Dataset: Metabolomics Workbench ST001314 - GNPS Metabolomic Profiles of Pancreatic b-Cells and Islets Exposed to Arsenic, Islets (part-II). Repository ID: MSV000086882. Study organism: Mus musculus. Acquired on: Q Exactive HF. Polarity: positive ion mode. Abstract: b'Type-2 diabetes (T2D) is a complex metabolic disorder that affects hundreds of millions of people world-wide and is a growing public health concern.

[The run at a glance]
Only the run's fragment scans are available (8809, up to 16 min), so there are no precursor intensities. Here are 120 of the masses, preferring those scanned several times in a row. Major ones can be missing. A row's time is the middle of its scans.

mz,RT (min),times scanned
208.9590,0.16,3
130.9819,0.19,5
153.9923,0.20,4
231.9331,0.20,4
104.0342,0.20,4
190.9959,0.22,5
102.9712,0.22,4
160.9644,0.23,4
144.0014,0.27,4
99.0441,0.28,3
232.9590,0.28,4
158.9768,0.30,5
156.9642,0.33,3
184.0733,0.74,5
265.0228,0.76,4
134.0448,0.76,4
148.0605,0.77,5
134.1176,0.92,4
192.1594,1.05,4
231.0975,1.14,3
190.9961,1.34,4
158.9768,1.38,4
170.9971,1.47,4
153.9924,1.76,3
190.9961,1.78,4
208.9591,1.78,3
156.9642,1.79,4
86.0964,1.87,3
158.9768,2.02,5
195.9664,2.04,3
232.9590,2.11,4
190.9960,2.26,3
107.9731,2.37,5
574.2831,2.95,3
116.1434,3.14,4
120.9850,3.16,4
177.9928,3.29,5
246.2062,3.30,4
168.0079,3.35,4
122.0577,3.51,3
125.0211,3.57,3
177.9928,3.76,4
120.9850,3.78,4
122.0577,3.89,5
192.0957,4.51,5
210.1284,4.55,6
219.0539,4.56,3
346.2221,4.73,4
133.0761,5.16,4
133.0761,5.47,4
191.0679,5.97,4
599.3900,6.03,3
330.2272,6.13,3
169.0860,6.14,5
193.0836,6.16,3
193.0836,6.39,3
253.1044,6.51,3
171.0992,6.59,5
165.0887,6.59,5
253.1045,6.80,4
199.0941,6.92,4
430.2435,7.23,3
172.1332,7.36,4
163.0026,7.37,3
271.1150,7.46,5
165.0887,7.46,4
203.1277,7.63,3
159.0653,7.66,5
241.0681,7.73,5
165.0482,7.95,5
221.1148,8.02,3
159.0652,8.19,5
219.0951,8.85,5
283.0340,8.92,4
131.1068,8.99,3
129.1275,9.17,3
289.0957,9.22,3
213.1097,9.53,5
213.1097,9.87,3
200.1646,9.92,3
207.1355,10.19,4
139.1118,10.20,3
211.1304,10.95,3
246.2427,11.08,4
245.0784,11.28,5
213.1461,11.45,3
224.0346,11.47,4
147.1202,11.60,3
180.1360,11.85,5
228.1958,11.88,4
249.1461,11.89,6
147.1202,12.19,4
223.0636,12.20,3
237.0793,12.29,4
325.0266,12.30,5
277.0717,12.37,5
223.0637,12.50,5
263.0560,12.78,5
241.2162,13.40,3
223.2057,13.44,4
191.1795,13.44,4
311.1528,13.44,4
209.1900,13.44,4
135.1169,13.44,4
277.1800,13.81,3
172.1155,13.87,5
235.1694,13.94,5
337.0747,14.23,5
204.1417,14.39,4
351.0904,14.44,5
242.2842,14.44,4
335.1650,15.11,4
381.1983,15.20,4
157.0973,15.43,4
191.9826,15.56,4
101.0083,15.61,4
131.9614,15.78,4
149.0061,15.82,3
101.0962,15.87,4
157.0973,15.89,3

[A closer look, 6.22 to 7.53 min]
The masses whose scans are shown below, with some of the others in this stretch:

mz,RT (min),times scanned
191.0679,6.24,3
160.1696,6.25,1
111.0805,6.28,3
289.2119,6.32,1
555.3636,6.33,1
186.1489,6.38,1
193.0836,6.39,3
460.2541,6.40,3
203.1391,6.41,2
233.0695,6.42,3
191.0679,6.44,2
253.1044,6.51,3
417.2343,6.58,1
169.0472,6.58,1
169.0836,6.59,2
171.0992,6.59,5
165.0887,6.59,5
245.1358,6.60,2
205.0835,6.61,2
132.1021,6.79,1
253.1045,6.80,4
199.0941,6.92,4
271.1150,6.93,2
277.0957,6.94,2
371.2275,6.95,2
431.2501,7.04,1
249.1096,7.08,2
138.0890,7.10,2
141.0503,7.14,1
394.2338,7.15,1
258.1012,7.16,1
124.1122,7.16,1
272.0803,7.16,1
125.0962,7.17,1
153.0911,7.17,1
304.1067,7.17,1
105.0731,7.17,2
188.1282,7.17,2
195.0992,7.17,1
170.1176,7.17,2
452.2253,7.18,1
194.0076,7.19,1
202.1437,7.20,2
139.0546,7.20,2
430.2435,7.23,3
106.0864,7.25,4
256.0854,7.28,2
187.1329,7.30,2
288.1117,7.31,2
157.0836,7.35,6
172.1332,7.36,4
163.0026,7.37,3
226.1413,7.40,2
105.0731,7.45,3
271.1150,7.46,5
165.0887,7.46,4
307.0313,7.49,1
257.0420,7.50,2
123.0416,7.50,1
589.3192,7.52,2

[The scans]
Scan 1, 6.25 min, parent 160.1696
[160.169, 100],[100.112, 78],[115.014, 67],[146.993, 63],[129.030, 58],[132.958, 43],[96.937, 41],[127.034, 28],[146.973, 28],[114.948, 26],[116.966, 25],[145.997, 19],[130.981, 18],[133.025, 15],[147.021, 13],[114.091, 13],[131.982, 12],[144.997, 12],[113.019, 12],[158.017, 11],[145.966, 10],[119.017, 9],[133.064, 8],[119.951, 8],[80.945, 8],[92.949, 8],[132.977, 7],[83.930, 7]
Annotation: C9H22NO+; most likely C9H21NO as [M+H]+. No structure assigned. Some main peaks are unassigned, so the spectrum may be mixed.

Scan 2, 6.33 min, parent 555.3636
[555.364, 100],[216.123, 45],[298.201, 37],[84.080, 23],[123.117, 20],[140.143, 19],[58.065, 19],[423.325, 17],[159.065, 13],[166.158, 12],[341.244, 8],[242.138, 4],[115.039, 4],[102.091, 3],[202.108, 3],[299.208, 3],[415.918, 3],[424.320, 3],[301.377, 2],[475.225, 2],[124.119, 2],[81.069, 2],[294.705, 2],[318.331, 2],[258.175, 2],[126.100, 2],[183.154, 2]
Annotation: C29H51N2O8+; most likely C29H50N2O8 as [M+H]+. No structure assigned. Confidence 0.89.
Peak assignments:
- 58.065 C3H8N+
- 81.069 C6H9+
- 84.080 C5H10N+
- 102.091 C5H12NO+
- 115.039 C5H7O3+
- 123.117 C9H15+
- 140.143 C9H18N+
- 159.065 C7H11O4+
- 166.158 C11H20N+
- 202.108 C9H16NO4+
- 216.123 C10H18NO4+
- 242.138 C12H20NO4+
- 298.201 C16H28NO4+
- 341.244 C18H33N2O4+
- 424.320 C28H42NO2+
- 555.364 precursor

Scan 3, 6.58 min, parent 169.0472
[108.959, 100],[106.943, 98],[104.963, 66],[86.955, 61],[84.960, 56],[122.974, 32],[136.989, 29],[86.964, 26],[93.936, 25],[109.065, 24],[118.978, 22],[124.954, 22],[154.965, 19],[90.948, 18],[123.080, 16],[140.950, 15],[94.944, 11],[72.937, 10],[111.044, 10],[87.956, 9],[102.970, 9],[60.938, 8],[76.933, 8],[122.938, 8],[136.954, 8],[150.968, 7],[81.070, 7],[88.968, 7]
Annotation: Reads as inorganic or metal-containing ion. Confidence 0.80.

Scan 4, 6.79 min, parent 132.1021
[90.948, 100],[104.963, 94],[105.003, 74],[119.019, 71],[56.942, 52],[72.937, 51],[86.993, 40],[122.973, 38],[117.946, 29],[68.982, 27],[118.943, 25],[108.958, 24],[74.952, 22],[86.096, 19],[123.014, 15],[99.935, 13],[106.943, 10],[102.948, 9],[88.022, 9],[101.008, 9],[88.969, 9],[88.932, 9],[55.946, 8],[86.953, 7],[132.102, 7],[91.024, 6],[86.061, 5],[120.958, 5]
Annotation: Reads as inorganic or metal-containing ion. Confidence 0.80.

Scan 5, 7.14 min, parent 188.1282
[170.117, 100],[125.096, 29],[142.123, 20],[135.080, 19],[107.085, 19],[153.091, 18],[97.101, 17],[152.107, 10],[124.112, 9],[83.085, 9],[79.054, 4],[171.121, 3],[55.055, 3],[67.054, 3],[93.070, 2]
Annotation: Tentatively 9-amino-9-oxononanoic acid, NC(=O)CCCCCCCC(=O)O (C9H17NO3, [M+H]+). Confidence 0.53.
Structure candidates for C9H17NO3 [M+H]+, most likely first:
- 9-amino-9-oxononanoic acid, NC(=O)CCCCCCCC(=O)O, p=53%
- 8-amino-7-oxononanoic acid, CC(N)C(=O)CCCCCC(=O)O, p=7%
- 8-amino-2-methyl-8-oxooctanoic acid, CC(CCCCCC(N)=O)C(=O)O, p=5%
- not listed, p=35%
Peak assignments:
- 83.085 C6H11+
- 97.101 C7H13+ (loss of C2H5NO3)
- 107.085 C8H11+
- 124.112 C8H14N+ (loss of CH2O2 + H2O)
- 125.096 C8H13O+ (loss of CH5NO2)
- 135.080 C9H11O+ (loss of 2 H2O + NH3)
- 142.123 C8H16NO+ (loss of CH2O2)
- 152.107 C9H14NO+ (loss of 2 H2O)
- 153.091 C9H13O2+ (loss of H2O + NH3)
- 170.117 C9H16NO2+ (loss of H2O)

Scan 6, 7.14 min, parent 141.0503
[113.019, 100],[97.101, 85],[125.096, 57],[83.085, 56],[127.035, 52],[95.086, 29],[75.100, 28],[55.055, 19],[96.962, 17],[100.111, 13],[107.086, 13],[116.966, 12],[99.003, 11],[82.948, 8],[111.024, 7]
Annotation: Neutral losses: C2H4 to 113.019, C3H6 to 99.003.

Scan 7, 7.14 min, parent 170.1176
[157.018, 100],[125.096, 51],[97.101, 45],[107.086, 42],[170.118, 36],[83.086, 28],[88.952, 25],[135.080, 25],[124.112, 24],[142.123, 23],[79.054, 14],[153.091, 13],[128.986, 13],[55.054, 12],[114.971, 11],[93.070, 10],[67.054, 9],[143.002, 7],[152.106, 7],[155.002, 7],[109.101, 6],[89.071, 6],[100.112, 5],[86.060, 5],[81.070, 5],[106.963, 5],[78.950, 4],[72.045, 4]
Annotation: Comes out with scan 5, and together they fit one molecule, C9H17NO3, as [M+H]+ there and [M+H-H2O]+ here. That would make the ion C9H16NO2+.
Peak assignments:
- 55.054 C4H7+
- 67.054 C5H7+
- 72.045 C3H6NO+ (loss of C6H10O)
- 79.054 C6H7+ (loss of C3H9NO2)
- 81.070 C6H9+ (loss of C3H7NO2)
- 83.086 C6H11+ (loss of C3H5NO2)
- 86.060 C4H8NO+ (loss of C5H8O)
- 93.070 C7H9+ (loss of C2H7NO2)
- 97.101 C7H13+ (loss of C2H3NO2)
- 100.112 C6H14N+ (loss of C3H2O2)
- 107.086 C8H11+ (loss of CH5NO2)
- 109.101 C8H13+ (loss of CH3NO2)
- 124.112 C8H14N+ (loss of CH2O2)
- 125.096 C8H13O+ (loss of CH3NO)
- 135.080 C9H11O+ (loss of H2O + NH3)
- 142.123 C8H16NO+ (loss of CO)
- 152.106 C9H14NO+ (loss of H2O)
- 153.091 C9H13O2+ (loss of NH3)
- 170.118 precursor

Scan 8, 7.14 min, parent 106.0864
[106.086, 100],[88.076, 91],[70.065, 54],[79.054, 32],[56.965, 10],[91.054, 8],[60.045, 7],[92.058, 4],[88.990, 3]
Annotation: [M+H]+ of C4H11NO2; probably Diethanolamine, OCCNCCO or a near isomer. Confidence 0.73. Likely class: Organonitrogen compounds.
Structure candidates for C4H11NO2 [M+H]+, most likely first:
- Diethanolamine, OCCNCCO, p=42%
- not listed, p=58%
Peak assignments:
- 60.045 C2H6NO+ (loss of C2H6O)
- 70.065 C4H8N+ (loss of 2 H2O)
- 88.076 C4H10NO+ (loss of H2O)
- 106.086 precursor

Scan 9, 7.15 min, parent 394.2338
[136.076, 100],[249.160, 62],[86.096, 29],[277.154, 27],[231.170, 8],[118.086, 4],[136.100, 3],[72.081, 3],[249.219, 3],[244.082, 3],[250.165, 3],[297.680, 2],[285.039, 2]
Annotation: [M+H]+ of C20H31N3O5; a weak lead is Tyr-Leu-Val, CC(C)CC(NC(=O)C(N)Cc1ccc(O)cc1)C(=O)NC(C(=O)O)C(C)C or something close to it. Confidence 0.52. Likely class: Carboxylic acids and derivatives.
Structure candidates for C20H31N3O5 [M+H]+, most likely first:
- Tyr-Leu-Val, CC(C)CC(NC(=O)C(N)Cc1ccc(O)cc1)C(=O)NC(C(=O)O)C(C)C, p=35%
- Tyr-Ile-Val, CCC(C)C(NC(=O)C(N)Cc1ccc(O)cc1)C(=O)NC(C(=O)O)C(C)C, p=5%
- Tyr-Val-Leu, CC(C)CC(NC(=O)C(NC(=O)C(N)Cc1ccc(O)cc1)C(C)C)C(=O)O, p=4%
- not listed, p=56%
Peak assignments:
- 86.096 C5H12N+
- 136.076 C8H10NO+
- 231.170 C11H23N2O3+
- 249.160 C14H21N2O2+
- 277.154 C15H21N2O3+

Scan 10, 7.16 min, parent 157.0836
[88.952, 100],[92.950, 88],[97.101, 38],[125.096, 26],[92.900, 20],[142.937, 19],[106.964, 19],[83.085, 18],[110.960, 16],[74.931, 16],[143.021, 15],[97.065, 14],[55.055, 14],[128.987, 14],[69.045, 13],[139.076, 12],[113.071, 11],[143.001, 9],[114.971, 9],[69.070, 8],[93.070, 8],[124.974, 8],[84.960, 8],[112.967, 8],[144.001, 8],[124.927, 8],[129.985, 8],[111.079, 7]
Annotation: No annotation.

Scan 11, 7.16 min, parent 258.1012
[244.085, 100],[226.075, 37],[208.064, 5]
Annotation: Tentative formulas, best first: C8H20NO6S+ 0.09. Neutral losses: CH4O to 226.075.

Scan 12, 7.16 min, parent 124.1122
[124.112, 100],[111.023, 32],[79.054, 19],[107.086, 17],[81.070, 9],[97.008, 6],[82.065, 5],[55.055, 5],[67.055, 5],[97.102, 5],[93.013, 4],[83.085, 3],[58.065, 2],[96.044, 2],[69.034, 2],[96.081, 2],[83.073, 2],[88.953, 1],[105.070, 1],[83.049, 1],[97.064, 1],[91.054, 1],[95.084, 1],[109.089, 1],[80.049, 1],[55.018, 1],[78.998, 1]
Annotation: The ion is C8H14N+. May be an in-source fragment. Confidence 0.98.
Peak assignments:
- 55.055 C4H7+ (loss of C4H7N)
- 58.065 C3H8N+ (loss of C5H6)
- 67.055 C5H7+ (loss of C3H7N)
- 79.054 C6H7+ (loss of C2H7N)
- 81.070 C6H9+ (loss of C2H5N)
- 82.065 C5H8N+ (loss of C3H6)
- 83.085 C6H11+ (loss of C2H3N)
- 96.081 C6H10N+ (loss of C2H4)
- 97.102 C7H13+ (loss of HCN)
- 107.086 C8H11+ (loss of NH3)
- 124.112 precursor

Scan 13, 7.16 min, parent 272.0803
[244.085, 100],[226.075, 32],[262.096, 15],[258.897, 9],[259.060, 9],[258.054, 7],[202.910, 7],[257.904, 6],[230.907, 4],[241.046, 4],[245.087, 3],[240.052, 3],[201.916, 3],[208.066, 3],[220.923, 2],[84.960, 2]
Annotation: Neutral losses: CO to 244.085, CH2O2 to 226.075.

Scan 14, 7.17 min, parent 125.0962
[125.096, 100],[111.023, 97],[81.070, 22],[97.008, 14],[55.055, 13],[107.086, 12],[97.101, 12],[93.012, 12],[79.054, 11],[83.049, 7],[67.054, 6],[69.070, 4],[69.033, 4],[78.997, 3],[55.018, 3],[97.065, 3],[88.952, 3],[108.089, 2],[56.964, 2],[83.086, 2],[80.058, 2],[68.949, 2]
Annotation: The ion is C8H13O+. May be an in-source fragment.

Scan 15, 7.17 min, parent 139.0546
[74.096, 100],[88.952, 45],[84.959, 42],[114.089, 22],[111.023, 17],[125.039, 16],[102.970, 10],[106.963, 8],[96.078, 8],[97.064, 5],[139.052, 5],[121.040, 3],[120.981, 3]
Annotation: Neutral losses: C2H4 to 111.023.

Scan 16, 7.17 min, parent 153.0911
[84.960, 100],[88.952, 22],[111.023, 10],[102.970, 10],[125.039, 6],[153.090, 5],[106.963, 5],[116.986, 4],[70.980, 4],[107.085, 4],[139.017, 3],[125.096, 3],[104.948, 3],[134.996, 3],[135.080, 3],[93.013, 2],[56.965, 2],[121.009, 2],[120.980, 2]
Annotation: The ion is C9H13O2+. May be an in-source fragment. Some main peaks are unassigned, so the spectrum may be mixed.

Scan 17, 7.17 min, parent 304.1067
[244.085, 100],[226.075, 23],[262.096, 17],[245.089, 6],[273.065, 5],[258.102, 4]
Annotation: Neutral losses: C2H2O to 262.096, C2H4O2 to 244.085.

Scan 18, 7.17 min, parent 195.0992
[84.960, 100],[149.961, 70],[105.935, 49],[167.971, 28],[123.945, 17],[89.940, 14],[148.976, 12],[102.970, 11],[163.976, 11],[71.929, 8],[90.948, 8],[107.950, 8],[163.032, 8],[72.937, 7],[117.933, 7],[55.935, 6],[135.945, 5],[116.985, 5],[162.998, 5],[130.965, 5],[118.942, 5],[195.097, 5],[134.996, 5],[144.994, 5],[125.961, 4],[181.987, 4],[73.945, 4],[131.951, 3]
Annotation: Reads as inorganic or metal-containing ion. Confidence 0.80.

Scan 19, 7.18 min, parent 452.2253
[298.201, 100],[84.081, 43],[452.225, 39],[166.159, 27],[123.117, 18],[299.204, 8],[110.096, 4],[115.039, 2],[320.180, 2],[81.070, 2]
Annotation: Tentatively COC(=O)CCC(=O)OCCN1C(C)(C)CC(OC(=O)CCC(=O)OC)CC1(C)C (C21H35NO8, [M+Na]+). Confidence 0.52.
Structure candidates for C21H35NO8 [M+Na]+, most likely first:
- COC(=O)CCC(=O)OCCN1C(C)(C)CC(OC(=O)CCC(=O)OC)CC1(C)C, p=52%
- not listed, p=48%
Peak assignments:
- 84.081 C5H10N+
- 110.096 C7H12N+
- 123.117 C9H15+
- 166.159 C11H20N+
- 298.201 C16H28NO4+
- 452.225 precursor

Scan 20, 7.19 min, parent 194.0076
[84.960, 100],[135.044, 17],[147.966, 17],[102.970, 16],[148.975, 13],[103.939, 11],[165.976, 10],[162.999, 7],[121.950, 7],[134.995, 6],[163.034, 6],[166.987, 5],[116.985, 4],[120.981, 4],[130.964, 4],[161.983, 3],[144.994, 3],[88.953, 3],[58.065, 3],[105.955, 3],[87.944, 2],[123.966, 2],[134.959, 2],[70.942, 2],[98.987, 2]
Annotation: Reads as inorganic or metal-containing ion. Confidence 0.80.

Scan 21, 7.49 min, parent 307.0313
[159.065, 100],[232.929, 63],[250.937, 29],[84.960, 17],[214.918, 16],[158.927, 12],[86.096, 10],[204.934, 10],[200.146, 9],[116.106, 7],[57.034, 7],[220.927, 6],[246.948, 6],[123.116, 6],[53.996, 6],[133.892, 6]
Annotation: Not annotated.

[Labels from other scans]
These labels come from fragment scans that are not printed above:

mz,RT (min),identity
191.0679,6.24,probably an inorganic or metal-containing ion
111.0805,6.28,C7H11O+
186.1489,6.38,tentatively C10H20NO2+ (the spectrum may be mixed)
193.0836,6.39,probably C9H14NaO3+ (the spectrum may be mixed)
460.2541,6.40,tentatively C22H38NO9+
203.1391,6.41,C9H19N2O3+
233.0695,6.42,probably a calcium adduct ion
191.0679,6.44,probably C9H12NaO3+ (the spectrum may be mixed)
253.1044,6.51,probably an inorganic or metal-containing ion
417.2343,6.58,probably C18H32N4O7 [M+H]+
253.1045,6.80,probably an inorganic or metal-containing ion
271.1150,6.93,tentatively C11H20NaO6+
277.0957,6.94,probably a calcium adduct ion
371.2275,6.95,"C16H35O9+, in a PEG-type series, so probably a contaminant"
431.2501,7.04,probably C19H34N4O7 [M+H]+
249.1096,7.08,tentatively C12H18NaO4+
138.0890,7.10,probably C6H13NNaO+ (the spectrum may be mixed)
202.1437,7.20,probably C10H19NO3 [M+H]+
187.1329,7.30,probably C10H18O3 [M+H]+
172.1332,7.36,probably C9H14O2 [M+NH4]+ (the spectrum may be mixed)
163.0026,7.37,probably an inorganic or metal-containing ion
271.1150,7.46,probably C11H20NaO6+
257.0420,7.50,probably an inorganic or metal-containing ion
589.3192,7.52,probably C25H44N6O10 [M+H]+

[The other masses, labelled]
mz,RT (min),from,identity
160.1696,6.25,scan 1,probably C9H21NO [M+H]+ (the spectrum may be mixed)
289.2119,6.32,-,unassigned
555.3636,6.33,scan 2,probably C29H50N2O8 [M+H]+
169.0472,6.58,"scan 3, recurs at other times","probably an inorganic or metal-containing ion (perhaps background, or a peak's tail)"
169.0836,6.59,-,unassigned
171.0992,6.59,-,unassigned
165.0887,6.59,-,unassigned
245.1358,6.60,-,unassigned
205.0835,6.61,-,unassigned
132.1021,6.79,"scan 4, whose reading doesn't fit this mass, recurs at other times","unassigned (perhaps background, or a peak's tail)"
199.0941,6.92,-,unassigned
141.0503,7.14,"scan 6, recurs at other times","unassigned (perhaps background, or a peak's tail)"
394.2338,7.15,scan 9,"tentatively Tyr-Leu-Val or an isomer, C20H31N3O5 [M+H]+"
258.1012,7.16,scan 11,unassigned
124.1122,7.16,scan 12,C8H14N+
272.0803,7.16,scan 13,unassigned
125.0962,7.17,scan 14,probably C8H13O+
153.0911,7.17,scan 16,probably C9H13O2+ (the spectrum may be mixed)
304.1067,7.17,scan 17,unassigned
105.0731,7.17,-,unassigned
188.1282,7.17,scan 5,"tentatively 9-amino-9-oxononanoic acid, C9H17NO3 [M+H]+"
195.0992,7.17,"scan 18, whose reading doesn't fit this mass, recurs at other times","unassigned (perhaps background, or a peak's tail)"
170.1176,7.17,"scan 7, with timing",probably [M+H-H2O]+ of the molecule that gives 188.1282 (tentatively 9-amino-9-oxononanoic acid)
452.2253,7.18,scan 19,"tentatively COC(=O)CCC(=O)OCCN1C(C)(C)CC(OC(=O)CCC(=O)OC)CC1(C)C, C21H35NO8 [M+Na]+, usually a lab contaminant"
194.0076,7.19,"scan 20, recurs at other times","probably an inorganic or metal-containing ion (perhaps background, or a peak's tail)"
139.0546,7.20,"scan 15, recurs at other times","unassigned (perhaps background, or a peak's tail)"
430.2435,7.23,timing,"probably [M+H]+ of the molecule that gives 452.2253 (C21H35NO8), usually a lab contaminant"
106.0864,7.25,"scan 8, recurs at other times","likely Diethanolamine or an isomer, C4H11NO2 [M+H]+, usually a lab contaminant (perhaps background, or a peak's tail)"
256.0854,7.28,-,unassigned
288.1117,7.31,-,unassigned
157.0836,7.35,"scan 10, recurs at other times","unassigned (perhaps background, or a peak's tail)"
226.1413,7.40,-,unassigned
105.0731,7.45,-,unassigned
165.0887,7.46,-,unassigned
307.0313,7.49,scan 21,unassigned
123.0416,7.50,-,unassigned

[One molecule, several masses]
- At 7.17 min, 2 masses probably come from one molecule, tentatively 9-amino-9-oxononanoic acid (C9H17NO3): 188.1282 [M+H]+ and 170.1176 [M+H-H2O]+.
- At 7.18 min, 2 masses probably come from one molecule, tentatively COC(=O)CCC(=O)OCCN1C(C)(C)CC(OC(=O)CCC(=O)OC)CC1(C)C (C21H35NO8), usually a lab contaminant: 452.2253 [M+Na]+ and 430.2435 [M+H]+.